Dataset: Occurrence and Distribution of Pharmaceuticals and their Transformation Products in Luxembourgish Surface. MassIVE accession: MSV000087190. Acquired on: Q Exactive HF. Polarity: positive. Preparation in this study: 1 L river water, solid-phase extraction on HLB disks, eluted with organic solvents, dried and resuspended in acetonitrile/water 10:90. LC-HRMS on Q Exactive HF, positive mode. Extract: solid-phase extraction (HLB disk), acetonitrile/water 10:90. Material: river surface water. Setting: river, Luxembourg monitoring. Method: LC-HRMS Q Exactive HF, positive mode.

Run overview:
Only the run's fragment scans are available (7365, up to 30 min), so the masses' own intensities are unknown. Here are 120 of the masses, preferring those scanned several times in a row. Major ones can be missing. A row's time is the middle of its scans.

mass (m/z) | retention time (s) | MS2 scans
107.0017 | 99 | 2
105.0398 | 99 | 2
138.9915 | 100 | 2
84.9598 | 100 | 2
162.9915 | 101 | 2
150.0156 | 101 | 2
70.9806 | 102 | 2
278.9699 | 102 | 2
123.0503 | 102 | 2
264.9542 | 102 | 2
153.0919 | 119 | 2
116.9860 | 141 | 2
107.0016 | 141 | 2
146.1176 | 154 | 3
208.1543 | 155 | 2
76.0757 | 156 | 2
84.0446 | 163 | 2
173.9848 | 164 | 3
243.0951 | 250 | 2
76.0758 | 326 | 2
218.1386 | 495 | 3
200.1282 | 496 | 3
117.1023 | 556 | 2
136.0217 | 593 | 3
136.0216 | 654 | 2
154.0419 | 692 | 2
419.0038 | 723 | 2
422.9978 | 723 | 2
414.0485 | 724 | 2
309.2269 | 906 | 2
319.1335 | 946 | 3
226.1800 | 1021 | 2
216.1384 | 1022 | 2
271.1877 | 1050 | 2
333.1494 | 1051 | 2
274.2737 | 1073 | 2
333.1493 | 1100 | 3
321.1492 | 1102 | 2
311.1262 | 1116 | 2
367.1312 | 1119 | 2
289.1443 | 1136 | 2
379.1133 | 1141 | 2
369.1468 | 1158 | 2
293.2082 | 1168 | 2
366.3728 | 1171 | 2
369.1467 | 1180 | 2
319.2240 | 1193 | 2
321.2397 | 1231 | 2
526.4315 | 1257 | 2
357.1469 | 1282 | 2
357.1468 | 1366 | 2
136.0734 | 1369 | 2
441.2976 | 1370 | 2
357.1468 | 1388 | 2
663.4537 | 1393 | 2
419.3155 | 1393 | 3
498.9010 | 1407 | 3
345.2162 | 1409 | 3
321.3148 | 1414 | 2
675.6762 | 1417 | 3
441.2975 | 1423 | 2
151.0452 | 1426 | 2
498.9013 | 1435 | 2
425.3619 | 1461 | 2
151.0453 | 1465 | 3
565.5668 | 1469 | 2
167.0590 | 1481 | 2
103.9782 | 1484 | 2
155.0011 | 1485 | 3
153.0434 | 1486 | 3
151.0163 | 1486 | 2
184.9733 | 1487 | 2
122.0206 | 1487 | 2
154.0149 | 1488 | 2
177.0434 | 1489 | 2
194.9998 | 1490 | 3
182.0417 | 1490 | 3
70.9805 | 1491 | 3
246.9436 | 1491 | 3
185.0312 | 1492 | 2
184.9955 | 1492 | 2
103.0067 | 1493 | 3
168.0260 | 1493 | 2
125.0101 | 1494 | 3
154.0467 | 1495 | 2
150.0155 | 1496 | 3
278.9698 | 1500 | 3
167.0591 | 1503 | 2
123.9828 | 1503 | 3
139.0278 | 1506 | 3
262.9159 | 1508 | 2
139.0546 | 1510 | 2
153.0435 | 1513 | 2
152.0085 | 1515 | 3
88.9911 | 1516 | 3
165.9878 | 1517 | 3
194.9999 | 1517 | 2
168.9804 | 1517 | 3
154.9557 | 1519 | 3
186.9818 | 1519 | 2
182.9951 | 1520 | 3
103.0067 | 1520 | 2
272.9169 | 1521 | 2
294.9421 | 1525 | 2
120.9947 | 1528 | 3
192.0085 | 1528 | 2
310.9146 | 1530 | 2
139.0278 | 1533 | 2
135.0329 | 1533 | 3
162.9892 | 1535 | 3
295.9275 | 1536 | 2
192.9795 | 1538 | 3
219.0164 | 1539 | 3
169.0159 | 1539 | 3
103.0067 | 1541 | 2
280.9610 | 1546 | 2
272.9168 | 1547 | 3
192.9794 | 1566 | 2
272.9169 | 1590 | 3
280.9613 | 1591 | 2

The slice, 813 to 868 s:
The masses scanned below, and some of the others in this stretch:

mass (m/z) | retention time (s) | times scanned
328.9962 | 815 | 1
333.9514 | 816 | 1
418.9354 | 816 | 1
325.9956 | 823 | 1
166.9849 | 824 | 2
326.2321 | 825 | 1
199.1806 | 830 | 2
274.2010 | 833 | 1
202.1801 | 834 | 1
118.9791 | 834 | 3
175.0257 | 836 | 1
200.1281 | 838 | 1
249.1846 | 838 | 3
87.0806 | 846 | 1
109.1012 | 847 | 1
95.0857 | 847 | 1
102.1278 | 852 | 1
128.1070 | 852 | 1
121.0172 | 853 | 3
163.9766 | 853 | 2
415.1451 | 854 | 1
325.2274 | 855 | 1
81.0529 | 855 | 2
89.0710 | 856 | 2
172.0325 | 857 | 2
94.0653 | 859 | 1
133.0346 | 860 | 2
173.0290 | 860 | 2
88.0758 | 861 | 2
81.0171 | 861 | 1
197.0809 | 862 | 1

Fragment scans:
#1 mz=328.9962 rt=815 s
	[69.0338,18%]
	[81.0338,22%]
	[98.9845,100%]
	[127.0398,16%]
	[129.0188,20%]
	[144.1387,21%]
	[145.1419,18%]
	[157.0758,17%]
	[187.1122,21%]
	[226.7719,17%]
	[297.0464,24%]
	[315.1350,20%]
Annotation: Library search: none. No confident formula. By mass alone: 129.0188 C5H5O4+, 127.0398 C6H7O3+, 81.0338 C5H5O+, 69.0338 C4H5O+.

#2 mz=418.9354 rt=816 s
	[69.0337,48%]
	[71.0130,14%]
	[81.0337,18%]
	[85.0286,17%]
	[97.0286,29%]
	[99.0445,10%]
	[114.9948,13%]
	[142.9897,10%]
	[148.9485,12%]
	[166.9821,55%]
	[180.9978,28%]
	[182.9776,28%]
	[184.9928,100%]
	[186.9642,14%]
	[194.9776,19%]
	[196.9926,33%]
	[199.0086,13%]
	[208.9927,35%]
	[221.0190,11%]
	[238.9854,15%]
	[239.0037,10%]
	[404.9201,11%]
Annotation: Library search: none. No confident formula. By mass alone: 99.0445 C5H7O2+, 97.0286 C5H5O2+, 85.0286 C4H5O2+, 81.0337 C5H5O+, 71.0130 C3H3O2+, 69.0337 C4H5O+.

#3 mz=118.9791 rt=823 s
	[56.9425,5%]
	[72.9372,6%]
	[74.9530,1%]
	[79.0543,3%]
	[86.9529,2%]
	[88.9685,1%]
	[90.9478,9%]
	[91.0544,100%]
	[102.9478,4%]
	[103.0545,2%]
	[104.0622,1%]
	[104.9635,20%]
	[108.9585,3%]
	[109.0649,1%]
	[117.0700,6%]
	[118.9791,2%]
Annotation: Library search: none. No confident formula.

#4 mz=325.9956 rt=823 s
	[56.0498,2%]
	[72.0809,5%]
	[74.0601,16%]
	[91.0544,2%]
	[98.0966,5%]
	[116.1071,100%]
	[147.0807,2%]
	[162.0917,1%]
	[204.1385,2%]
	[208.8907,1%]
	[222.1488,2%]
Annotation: Ion formula C8H15Cl3NO6+; adduct and structure open. A better scan would help confirm this. (p = 0.93)

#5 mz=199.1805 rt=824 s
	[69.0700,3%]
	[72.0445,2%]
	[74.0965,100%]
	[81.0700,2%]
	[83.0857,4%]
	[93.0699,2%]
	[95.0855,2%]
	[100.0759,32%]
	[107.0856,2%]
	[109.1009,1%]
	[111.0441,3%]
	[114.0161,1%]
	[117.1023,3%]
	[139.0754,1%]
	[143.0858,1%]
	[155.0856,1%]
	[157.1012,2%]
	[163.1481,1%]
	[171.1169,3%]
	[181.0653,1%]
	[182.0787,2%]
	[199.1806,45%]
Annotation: Tentatively 3-cyclohexyl-1,1-diethylurea, CCN(CC)C(=O)NC1CCCCC1 or a related isomer (C11H22N2O, [M+H]+). (p = 0.50).
Structure candidates for C11H22N2O [M+H]+, most likely first:
3-cyclohexyl-1,1-diethylurea, CCN(CC)C(=O)NC1CCCCC1 28%
something else 72%
Peaks:
74.0965: C4H12N+
100.0759: C5H10NO+
199.1806: C11H23N2O+ precursor

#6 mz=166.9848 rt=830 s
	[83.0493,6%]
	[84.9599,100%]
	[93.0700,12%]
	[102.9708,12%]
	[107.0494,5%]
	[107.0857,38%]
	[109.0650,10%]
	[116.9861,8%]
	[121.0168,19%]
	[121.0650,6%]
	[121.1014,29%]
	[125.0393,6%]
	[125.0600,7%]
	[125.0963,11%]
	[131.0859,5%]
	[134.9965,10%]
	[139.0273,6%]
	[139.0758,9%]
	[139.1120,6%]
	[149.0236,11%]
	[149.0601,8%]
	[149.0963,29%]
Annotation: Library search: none. No confident formula.

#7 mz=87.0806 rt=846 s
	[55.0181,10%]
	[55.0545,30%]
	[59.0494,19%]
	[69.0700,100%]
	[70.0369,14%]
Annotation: C5H11O+; most likely C5H10O as [M+H]+. No structure assigned. (p = 1.00).
Structure candidates for C5H10O [M+H]+, most likely first:
Pentanal, CCCCC=O 37%
Isovaleraldehyde, CC(C)CC=O 7%
2-methylbutanal, CCC(C)C=O 6%
2-methyl-3-buten-2-ol, C=CC(C)(C)O 5%
something else 45%
Peaks:
55.0545: C4H7+
59.0494: C3H7O+
69.0700: C5H9+

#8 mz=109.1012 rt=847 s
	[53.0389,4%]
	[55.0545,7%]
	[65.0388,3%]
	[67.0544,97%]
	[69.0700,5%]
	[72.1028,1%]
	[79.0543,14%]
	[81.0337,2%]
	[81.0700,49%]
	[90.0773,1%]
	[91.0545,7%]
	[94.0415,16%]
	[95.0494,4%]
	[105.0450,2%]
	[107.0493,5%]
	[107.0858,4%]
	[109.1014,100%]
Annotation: Ion formula C8H13+; adduct and structure open. (p = 1.00).
Peaks:
55.0545: C4H7+
67.0544: C5H7+
69.0700: C5H9+
79.0543: C6H7+
81.0700: C6H9+
109.1014: C8H13+ precursor

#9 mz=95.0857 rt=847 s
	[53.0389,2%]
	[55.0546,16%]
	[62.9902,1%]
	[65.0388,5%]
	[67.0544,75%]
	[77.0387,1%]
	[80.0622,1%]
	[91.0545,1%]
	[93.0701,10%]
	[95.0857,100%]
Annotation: Ion formula C7H11+; adduct and structure open. (p = 1.00).
Peaks:
55.0546: C4H7+
65.0388: C5H5+
67.0544: C5H7+
95.0857: C7H11+ precursor

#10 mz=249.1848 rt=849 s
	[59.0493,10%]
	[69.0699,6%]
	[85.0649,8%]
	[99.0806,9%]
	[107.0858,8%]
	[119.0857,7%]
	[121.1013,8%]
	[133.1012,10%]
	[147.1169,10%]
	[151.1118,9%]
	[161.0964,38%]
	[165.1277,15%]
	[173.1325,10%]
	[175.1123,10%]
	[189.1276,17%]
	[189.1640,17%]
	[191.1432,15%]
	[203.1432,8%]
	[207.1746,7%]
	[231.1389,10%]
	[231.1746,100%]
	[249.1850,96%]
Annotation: C16H25O2+; most likely C16H24O2 as [M+H]+. No structure assigned. (p = 0.79).
Peaks:
59.0493: C3H7O+
69.0699: C5H9+
85.0649: C5H9O+
99.0806: C6H11O+
107.0858: C8H11+
119.0857: C9H11+
121.1013: C9H13+
133.1012: C10H13+
147.1169: C11H15+
151.1118: C10H15O+
161.0964: C11H13O+
165.1277: C11H17O+
173.1325: C13H17+
175.1123: C12H15O+
189.1276: C13H17O+
189.1640: C14H21+
191.1432: C13H19O+
203.1432: C14H19O+
207.1746: C14H23O+
231.1746: C16H23O+
249.1850: C16H25O2+ precursor

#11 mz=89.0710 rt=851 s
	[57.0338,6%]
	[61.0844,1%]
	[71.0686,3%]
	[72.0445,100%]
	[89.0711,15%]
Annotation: Ion formula C3H9N2O+; adduct and structure open. Possibly formed in the source. (p = 1.00).
Peaks:
72.0445: C3H6NO+
89.0711: C3H9N2O+ precursor

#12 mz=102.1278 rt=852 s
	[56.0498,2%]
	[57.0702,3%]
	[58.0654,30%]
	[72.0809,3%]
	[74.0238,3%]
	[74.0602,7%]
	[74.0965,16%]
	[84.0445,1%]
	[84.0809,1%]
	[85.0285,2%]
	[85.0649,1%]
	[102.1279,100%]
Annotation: C6H16N+; most likely C6H15N as [M+H]+. No structure assigned. (p = 0.96). Likely class: Organonitrogen compounds.
Structure candidates for C6H15N [M+H]+, most likely first:
Triethylamine, CCN(CC)CC 55%
hexylamine, CCCCCCN 4%
something else 41%
Peaks:
57.0702: C4H9+
58.0654: C3H8N+
72.0809: C4H10N+
74.0965: C4H12N+
102.1279: C6H16N+ precursor

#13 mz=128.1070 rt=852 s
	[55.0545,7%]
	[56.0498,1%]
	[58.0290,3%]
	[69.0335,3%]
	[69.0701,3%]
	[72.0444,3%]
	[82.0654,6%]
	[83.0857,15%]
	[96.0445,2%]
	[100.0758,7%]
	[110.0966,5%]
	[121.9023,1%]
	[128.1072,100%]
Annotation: Ion formula C7H14NO+; adduct and structure open. (p = 1.00).
Peaks:
55.0545: C4H7+
56.0498: C3H6N+
58.0290: C2H4NO+
69.0335: C4H5O+
69.0701: C5H9+
72.0444: C3H6NO+
82.0654: C5H8N+
83.0857: C6H11+
100.0758: C5H10NO+
110.0966: C7H12N+
128.1072: C7H14NO+ precursor

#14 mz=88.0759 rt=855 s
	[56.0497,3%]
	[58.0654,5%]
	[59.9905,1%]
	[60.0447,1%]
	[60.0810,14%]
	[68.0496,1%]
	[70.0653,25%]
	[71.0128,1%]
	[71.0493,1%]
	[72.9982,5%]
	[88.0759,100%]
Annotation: C4H10NO+; most likely C4H9NO as [M+H]+. No structure assigned. (p = 1.00).
Structure candidates for C4H9NO [M+H]+, most likely first:
2-(1-Aziridinyl)ethanol, OCCN1CC1 16%
butanal oxime, CCCC=NO 3%
N-propylformamide, CCCNC=O 3%
something else 78%
Peaks:
56.0497: C3H6N+
58.0654: C3H8N+
60.0810: C3H10N+
70.0653: C4H8N+
88.0759: C4H10NO+ precursor

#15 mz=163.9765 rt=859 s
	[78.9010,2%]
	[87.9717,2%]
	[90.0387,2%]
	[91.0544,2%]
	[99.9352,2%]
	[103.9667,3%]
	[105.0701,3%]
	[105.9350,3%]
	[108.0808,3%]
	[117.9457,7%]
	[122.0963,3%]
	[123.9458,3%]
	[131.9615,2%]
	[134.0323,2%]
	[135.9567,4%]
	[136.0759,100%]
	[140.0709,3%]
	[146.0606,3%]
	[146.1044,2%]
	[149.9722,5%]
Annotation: Reads as inorganic or metal-containing ion. A better scan would help confirm this. (p = 0.78)

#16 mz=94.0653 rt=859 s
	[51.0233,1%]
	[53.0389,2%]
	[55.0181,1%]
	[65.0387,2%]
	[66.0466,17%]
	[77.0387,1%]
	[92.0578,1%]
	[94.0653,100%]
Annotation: Ion formula C6H8N+; adduct and structure open. (p = 1.00). Likely class: Benzene and substituted derivatives.
Peaks:
53.0389: C4H5+
65.0387: C5H5+
77.0387: C6H5+

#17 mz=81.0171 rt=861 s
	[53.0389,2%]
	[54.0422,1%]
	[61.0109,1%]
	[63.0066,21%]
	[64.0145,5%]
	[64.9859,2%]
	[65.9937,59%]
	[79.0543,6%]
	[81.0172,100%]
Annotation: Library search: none. No confident formula. Neutral losses: H2O to 63.0066.

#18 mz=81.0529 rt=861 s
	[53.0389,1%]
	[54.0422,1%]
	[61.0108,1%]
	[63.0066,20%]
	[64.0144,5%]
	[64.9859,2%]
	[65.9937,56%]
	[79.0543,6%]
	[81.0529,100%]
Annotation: Ion formula probably C5H6N+. What was isolated is the M+1 isotope of that ion.

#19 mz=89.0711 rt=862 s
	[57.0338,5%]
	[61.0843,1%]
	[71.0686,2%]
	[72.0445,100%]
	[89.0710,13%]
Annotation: Ion formula C3H9N2O+; adduct and structure open. Possibly formed in the source. (p = 1.00).
Peaks:
72.0445: C3H6NO+
89.0710: C3H9N2O+ precursor

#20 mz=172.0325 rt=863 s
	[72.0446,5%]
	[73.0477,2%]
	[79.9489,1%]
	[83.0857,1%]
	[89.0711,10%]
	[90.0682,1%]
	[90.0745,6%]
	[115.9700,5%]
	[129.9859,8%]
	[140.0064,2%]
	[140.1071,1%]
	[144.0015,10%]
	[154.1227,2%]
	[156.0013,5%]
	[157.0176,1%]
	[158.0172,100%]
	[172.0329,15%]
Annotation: Reads as metal adduct ion. (p = 0.56)

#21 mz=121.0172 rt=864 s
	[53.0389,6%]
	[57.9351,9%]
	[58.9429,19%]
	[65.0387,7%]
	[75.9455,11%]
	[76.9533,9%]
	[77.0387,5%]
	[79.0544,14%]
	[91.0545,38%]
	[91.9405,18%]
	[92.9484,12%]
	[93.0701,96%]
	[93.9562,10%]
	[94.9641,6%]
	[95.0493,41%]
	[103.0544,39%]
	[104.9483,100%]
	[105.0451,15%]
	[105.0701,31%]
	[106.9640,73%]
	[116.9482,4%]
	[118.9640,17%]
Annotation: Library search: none. No confident formula.

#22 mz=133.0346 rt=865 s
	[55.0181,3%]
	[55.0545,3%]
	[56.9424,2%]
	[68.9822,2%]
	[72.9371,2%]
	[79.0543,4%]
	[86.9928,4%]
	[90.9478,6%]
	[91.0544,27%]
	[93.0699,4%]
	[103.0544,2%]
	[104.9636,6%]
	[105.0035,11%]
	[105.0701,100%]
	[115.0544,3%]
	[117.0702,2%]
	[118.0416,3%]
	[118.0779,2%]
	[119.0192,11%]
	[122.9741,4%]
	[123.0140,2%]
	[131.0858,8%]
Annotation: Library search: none. No confident formula. Neutral losses: C2H4 to 105.0035.

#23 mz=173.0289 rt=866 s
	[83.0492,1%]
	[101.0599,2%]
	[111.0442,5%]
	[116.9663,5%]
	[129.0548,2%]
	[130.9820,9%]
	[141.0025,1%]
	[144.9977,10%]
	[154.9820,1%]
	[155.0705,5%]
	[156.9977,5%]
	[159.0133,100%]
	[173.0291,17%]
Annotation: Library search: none. No confident formula.

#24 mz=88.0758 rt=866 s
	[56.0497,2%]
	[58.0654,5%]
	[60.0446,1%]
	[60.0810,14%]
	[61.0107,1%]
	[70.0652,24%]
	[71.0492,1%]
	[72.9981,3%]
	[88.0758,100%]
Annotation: C4H10NO+; most likely C4H9NO as [M+H]+. No structure assigned. (p = 0.79).
Structure candidates for C4H9NO [M+H]+, most likely first:
2-methylazetidin-2-ol, CC1(O)CCN1 4%
3-aminobut-3-en-2-ol, C=C(N)C(C)O 4%
1-imino-2-methylpropan-2-ol, CC(C)(O)C=N 3%
something else 89%
Peaks:
56.0497: C3H6N+
58.0654: C3H8N+
60.0810: C3H10N+
70.0652: C4H8N+
71.0492: C4H7O+
88.0758: C4H10NO+ precursor

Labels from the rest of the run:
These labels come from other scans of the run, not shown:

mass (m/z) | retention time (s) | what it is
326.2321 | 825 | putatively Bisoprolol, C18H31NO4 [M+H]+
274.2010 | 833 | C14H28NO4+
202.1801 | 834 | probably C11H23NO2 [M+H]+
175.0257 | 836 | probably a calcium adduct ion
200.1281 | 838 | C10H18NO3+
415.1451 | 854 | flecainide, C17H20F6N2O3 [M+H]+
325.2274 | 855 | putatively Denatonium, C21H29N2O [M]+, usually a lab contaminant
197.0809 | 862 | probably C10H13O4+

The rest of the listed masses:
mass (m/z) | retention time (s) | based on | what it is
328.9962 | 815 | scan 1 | not assigned
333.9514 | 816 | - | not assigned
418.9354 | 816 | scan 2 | not assigned
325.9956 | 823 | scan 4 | probably C8H15Cl3NO6+
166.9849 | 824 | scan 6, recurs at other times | not assigned (perhaps background, or a peak's tail)
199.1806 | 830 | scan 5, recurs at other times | tentatively 3-cyclohexyl-1,1-diethylurea or an isomer, C11H22N2O [M+H]+ (perhaps background, or a peak's tail)
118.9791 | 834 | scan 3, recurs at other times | not assigned (perhaps background, or a peak's tail)
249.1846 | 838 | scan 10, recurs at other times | probably C16H24O2 [M+H]+ (perhaps background, or a peak's tail)
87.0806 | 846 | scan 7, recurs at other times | probably C5H10O [M+H]+ (perhaps background, or a peak's tail)
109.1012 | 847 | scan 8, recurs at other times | C8H13+ (perhaps background, or a peak's tail)
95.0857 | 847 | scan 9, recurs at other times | C7H11+ (perhaps background, or a peak's tail)
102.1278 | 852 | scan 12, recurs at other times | probably C6H15N [M+H]+ (perhaps background, or a peak's tail)
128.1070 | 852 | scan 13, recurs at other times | C7H14NO+ (perhaps background, or a peak's tail)
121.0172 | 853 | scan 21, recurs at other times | not assigned (perhaps background, or a peak's tail)
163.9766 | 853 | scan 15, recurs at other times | probably an inorganic or metal-containing ion (perhaps background, or a peak's tail)
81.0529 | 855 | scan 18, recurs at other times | perhaps an isotope peak of C5H6N+ (perhaps background, or a peak's tail)
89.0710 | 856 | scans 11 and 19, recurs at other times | C3H9N2O+ (perhaps background, or a peak's tail)
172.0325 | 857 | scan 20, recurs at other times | probably a metal adduct ion (perhaps background, or a peak's tail)
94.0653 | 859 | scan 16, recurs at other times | C6H8N+ (perhaps background, or a peak's tail)
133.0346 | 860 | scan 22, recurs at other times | not assigned (perhaps background, or a peak's tail)
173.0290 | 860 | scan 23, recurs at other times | not assigned (perhaps background, or a peak's tail)
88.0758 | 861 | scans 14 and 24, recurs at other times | probably C4H9NO [M+H]+ (perhaps background, or a peak's tail)
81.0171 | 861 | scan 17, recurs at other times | not assigned (perhaps background, or a peak's tail)